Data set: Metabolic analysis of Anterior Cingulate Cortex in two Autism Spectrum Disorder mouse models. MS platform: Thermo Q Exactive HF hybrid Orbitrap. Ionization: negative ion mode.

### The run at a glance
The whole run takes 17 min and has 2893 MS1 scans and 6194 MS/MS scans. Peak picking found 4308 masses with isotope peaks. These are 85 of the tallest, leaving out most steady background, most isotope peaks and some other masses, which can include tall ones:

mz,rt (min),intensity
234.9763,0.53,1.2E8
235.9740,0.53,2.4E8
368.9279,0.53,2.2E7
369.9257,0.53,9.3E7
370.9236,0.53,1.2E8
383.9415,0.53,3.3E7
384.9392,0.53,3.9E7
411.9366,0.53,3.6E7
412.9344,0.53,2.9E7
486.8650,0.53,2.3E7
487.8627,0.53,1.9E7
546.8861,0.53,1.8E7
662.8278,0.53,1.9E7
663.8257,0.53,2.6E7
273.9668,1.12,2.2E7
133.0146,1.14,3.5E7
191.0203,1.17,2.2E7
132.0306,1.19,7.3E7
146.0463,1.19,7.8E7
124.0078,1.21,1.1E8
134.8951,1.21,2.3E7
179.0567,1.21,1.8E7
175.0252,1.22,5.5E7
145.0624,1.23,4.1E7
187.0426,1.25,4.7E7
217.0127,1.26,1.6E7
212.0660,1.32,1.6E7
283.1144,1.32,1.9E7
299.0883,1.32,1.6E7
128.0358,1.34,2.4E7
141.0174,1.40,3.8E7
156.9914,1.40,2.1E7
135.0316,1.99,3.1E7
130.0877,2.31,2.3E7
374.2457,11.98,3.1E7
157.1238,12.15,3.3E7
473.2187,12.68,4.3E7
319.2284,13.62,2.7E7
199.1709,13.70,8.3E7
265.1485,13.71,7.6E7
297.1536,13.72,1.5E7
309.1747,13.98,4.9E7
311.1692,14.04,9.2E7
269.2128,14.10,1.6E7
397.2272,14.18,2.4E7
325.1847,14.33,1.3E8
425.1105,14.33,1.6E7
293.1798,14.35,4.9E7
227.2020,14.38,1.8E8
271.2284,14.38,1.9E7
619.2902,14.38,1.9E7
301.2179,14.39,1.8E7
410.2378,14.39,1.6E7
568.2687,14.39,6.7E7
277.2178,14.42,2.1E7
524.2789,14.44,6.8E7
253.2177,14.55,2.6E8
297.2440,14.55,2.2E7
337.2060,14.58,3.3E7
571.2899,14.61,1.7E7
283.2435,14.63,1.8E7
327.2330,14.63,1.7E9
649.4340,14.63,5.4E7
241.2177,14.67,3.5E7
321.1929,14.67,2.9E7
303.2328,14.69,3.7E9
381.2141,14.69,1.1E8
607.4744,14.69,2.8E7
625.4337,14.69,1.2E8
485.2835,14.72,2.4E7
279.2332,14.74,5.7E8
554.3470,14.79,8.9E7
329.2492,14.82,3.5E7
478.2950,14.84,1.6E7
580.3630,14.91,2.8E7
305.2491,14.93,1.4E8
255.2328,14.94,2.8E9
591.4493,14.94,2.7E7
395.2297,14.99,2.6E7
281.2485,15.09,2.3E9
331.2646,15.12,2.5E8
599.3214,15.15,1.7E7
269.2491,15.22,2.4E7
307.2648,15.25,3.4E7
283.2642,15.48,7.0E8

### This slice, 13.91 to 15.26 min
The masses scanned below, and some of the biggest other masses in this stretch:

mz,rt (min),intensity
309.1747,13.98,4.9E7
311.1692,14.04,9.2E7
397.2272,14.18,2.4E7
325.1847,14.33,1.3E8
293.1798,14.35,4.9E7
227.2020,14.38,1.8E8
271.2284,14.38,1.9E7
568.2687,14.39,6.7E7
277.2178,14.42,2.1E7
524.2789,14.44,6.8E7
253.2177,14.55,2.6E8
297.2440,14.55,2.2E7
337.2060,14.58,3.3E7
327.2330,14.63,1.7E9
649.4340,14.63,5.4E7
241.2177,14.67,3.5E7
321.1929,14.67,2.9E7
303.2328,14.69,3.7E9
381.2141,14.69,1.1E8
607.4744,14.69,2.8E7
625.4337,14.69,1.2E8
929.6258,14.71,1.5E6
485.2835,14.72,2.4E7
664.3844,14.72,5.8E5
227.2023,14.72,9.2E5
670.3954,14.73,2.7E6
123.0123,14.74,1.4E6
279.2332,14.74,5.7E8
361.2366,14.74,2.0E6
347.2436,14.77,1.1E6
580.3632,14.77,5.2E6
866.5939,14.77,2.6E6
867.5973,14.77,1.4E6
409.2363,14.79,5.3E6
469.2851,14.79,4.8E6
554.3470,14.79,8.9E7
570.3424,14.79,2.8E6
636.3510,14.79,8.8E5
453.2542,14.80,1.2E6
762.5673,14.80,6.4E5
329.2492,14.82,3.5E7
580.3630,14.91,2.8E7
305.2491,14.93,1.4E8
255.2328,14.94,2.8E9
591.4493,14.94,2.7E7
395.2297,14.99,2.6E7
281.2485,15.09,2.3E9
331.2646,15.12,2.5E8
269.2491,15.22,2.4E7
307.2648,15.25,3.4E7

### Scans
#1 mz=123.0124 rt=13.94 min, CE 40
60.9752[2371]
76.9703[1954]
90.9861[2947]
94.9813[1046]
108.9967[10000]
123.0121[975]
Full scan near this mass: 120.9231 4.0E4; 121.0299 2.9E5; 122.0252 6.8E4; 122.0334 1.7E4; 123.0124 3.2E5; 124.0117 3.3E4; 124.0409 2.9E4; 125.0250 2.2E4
Best ion formula, uncertain: C3H7O3S-. Confidence 0.63.
Peak assignments: 60.9752 CHOS- loss of C2H6O2; 76.9703 CHO2S- loss of C2H6O; 90.9861 C2H3O2S- loss of CH4O; 94.9813 CH3O3S- loss of C2H4; 108.9967 C2H5O3S- loss of CH2; 123.0121 precursor

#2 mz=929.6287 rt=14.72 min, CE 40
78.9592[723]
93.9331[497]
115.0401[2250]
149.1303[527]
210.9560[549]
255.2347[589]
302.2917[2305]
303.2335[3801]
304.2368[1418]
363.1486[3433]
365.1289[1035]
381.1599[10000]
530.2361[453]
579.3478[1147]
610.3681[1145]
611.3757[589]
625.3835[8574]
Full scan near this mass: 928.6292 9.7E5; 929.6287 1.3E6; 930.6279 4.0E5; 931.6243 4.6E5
No confident formula. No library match.

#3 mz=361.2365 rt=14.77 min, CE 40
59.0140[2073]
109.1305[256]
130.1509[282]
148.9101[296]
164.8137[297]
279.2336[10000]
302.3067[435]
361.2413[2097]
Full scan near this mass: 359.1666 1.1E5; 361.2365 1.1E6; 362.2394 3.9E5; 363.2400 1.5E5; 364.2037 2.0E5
Best ion formula, uncertain: C22H33O4-. Confidence 0.74.
Peak assignments: 59.0140 C2H3O2-; 279.2336 C18H31O2- loss of C4H2O2; 361.2413 precursor

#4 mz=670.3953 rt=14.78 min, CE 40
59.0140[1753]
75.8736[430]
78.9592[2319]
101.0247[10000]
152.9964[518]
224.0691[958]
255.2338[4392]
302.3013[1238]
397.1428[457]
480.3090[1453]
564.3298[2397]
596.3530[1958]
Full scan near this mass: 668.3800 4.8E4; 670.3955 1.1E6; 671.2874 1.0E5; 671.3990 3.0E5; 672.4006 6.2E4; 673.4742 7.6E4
Best ion formula, uncertain: C31H61NO12P-. This ion alone may not settle the call. Confidence 0.70.
Peak assignments: 59.0140 C2H3O2-; 78.9592 O3P-; 101.0247 C4H5O3-; 152.9964 C3H6O5P-; 224.0691 C7H15NO5P-; 255.2338 C16H31O2-

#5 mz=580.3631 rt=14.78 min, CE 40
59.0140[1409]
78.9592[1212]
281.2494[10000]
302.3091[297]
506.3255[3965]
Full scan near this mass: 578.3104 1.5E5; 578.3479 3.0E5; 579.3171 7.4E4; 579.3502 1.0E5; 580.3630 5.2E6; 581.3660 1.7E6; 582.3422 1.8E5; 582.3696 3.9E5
Tentatively the lipid LPC 18:1 (C26H52NO7P, [M+CH3COO]-). Confidence 0.57.
Peak assignments: 59.0140 C2H3O2-; 78.9592 O3P-; 281.2494 C18H33O2-; 506.3255 C25H49NO7P- loss of C3H6O2

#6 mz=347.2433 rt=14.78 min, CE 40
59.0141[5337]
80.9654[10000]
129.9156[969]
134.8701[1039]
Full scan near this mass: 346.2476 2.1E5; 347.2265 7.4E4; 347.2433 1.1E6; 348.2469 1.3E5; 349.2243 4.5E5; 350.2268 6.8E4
Best ion formula, uncertain: C18H35O6-. This scan alone may not settle the call. Much of the strong signal is not assigned to this ion.

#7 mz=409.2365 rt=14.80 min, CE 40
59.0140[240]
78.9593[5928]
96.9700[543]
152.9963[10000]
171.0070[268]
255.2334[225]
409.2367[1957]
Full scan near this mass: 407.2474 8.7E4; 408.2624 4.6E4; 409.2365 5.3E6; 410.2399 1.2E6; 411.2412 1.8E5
Likely the lipid LPA 16:0 (C19H39O7P, [M-H]-). Confidence 0.84.
Peak assignments: 78.9593 O3P-; 96.9700 H2O4P-; 152.9963 C3H6O5P-; 409.2367 precursor

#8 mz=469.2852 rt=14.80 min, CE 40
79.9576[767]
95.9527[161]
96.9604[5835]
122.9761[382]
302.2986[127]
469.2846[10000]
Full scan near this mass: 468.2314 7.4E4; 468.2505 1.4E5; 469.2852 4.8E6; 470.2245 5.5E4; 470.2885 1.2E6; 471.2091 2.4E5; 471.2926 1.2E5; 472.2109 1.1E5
[M-H]- of C22H46O8S; a weak lead is CCCCCCCCCCCCCCOCCOCCOCCOCCOS(=O)(=O)O or something close to it. Confidence 0.51. Likely class: Organic sulfuric acids and derivatives.
Peak assignments: 96.9604 HO4S-; 122.9761 C2H3O4S-; 469.2846 precursor

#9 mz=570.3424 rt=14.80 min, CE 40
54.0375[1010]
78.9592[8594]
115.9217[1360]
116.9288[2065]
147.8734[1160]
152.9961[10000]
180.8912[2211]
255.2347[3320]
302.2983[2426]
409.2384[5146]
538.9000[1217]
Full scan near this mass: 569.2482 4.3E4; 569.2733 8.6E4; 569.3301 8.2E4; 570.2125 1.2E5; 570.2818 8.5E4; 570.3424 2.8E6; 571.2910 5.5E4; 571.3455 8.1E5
Formula candidates: C26H53NO10P- 0.89. If C26H53NO10P-: peaks explained: 409.2384 C19H38O7P-, 152.9961 C3H6O5P-, 78.9592 O3P-. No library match.

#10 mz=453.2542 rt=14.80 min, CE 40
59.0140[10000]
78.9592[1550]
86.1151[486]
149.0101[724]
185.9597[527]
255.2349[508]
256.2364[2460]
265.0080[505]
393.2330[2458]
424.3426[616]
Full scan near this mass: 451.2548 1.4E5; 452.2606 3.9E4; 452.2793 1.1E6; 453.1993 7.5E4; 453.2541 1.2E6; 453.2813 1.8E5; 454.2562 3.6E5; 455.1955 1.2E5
Losses from the precursor: C2H4O2 to 393.2330. Formula candidates: C21H43O6P2- 0.16; C21H41O8S- 0.12. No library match.

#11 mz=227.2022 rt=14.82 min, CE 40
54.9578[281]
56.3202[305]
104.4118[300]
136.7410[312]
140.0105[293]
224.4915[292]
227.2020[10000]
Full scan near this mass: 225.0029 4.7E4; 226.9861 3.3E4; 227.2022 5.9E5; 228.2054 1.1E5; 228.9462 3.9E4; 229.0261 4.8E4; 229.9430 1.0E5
Best ion formula, uncertain: C14H27O2-. This scan alone may not settle the call.

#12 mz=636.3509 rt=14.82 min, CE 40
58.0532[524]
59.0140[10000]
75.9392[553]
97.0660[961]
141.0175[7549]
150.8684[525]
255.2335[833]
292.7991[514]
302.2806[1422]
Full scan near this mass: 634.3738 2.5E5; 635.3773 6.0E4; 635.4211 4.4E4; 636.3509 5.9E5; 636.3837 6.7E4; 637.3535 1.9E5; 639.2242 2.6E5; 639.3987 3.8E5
No confident formula. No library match.

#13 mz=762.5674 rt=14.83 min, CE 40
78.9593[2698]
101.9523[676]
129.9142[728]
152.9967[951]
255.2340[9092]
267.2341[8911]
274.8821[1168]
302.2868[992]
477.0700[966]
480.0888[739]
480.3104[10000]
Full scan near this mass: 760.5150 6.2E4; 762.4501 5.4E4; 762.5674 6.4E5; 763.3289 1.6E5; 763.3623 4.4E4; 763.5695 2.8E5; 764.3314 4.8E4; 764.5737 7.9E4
C41H81NO9P-; most likely C40H80NO7P as [M+HCOO]-. No structure assigned. Confidence 0.92. Likely class: Glycerophospholipids.
Peak assignments: 78.9593 O3P-; 152.9967 C3H6O5P-; 255.2340 C16H31O2-; 267.2341 C17H31O2-; 302.2868 C21H36N-; 480.3104 C23H47NO7P-

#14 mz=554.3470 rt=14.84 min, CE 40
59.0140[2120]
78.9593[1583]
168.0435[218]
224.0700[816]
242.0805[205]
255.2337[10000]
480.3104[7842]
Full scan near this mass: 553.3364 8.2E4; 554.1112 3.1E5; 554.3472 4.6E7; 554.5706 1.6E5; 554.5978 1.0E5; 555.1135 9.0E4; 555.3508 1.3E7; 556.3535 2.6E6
Likely the lipid LPC 16:0 (C24H50NO7P, [M+CH3COO]-). Confidence 0.76.
Peak assignments: 59.0140 C2H3O2-; 78.9593 O3P-; 224.0700 C7H15NO5P-; 255.2337 C16H31O2-; 480.3104 C23H47NO7P- loss of C3H6O2

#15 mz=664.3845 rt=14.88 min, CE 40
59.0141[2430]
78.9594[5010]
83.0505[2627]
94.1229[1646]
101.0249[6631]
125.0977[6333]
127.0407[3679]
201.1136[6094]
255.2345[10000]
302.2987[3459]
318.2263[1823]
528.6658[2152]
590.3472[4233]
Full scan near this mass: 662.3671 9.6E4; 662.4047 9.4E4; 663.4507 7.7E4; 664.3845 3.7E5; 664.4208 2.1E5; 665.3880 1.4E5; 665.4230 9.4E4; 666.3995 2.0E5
Composition C32H59NO11P-; not identified further. Confidence 0.91. Likely class: Glycerophospholipids.
Peak assignments: 59.0141 C2H3O2-; 78.9594 O3P-; 83.0505 C5H7O-; 101.0249 C4H5O3-; 125.0977 C8H13O-; 127.0407 C6H7O3-; 201.1136 C10H17O4-; 255.2345 C16H31O2-; 590.3472 C29H53NO9P- loss of C3H6O2

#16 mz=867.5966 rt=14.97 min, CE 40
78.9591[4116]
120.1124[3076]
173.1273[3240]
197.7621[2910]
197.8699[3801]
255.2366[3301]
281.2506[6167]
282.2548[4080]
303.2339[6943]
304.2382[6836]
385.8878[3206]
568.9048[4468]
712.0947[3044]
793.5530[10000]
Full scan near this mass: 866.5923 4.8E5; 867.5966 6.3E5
Composition C48H85NO10P-; not identified further. What was isolated is the M+1 isotope of that ion.

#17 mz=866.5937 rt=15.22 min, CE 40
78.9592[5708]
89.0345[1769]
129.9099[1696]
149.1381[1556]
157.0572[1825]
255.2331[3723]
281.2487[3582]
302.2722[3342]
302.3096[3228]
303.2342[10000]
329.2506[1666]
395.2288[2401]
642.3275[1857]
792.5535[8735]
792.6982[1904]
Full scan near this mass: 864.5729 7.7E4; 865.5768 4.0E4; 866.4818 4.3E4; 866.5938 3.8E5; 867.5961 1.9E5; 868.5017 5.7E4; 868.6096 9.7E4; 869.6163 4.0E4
phosphatidylcholine; PC 38:5; C46H82NO8P; [M+CH3COO]-.
Peak assignments: 78.9592 O3P-; 255.2331 C16H31O2-; 281.2487 C18H33O2-; 303.2342 C20H31O2-; 329.2506 C22H33O2-

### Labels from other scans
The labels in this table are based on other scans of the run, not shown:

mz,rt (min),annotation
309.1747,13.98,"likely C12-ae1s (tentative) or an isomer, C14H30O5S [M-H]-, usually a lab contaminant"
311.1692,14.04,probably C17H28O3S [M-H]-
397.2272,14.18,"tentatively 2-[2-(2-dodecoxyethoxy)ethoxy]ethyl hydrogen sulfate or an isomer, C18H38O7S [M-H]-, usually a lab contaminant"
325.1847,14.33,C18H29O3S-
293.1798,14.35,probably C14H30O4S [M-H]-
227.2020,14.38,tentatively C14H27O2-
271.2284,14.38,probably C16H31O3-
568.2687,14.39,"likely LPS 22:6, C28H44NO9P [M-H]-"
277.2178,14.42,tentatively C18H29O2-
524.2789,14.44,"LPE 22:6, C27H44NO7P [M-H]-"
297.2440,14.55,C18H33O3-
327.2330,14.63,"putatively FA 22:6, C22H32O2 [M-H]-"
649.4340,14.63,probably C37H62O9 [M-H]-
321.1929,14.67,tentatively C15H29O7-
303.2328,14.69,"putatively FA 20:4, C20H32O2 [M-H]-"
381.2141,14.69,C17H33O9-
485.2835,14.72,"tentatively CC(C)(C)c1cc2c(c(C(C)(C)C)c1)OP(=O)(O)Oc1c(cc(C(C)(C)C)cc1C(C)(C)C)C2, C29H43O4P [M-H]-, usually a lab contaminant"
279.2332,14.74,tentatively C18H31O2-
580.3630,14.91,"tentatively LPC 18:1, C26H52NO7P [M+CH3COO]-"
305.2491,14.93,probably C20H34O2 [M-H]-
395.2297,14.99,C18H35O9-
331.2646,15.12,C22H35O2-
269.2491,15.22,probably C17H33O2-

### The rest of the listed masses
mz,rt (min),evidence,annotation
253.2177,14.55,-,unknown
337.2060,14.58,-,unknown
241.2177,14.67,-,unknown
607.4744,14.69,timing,probably [2M-H]- of the molecule that gives 303.2328 (putatively FA 20:4)
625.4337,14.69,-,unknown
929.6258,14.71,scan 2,unknown
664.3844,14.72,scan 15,C32H59NO11P-
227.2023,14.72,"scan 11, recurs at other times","tentatively C14H27O2- (perhaps background, or a peak's tail)"
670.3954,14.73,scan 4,tentatively C31H61NO12P-
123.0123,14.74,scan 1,tentatively C3H7O3S-
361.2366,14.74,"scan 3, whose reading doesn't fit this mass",unknown
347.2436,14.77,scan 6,tentatively C18H35O6- (the spectrum may be mixed)
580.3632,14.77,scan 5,"tentatively LPC 18:1, C26H52NO7P [M+CH3COO]-"
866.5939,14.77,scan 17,"PC 38:5, C46H82NO8P [M+CH3COO]-"
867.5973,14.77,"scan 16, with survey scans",probably an isotope peak of 866.5939
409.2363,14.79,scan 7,"likely LPA 16:0, C19H39O7P [M-H]-"
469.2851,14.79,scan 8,"tentatively CCCCCCCCCCCCCCOCCOCCOCCOCCOS(=O)(=O)O or an isomer, C22H46O8S [M-H]-, usually a lab contaminant"
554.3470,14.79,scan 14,"likely LPC 16:0, C24H50NO7P [M+CH3COO]-"
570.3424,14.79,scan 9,unknown
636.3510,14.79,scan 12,unknown
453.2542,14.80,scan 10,unknown
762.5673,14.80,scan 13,probably C40H80NO7P [M+HCOO]-
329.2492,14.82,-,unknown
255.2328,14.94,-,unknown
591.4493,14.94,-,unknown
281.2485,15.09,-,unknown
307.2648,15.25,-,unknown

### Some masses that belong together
- At 14.69 min, 2 masses probably come from one molecule, putatively FA 20:4 (C20H32O2): 303.2328 [M-H]- and 607.4744 [2M-H]-.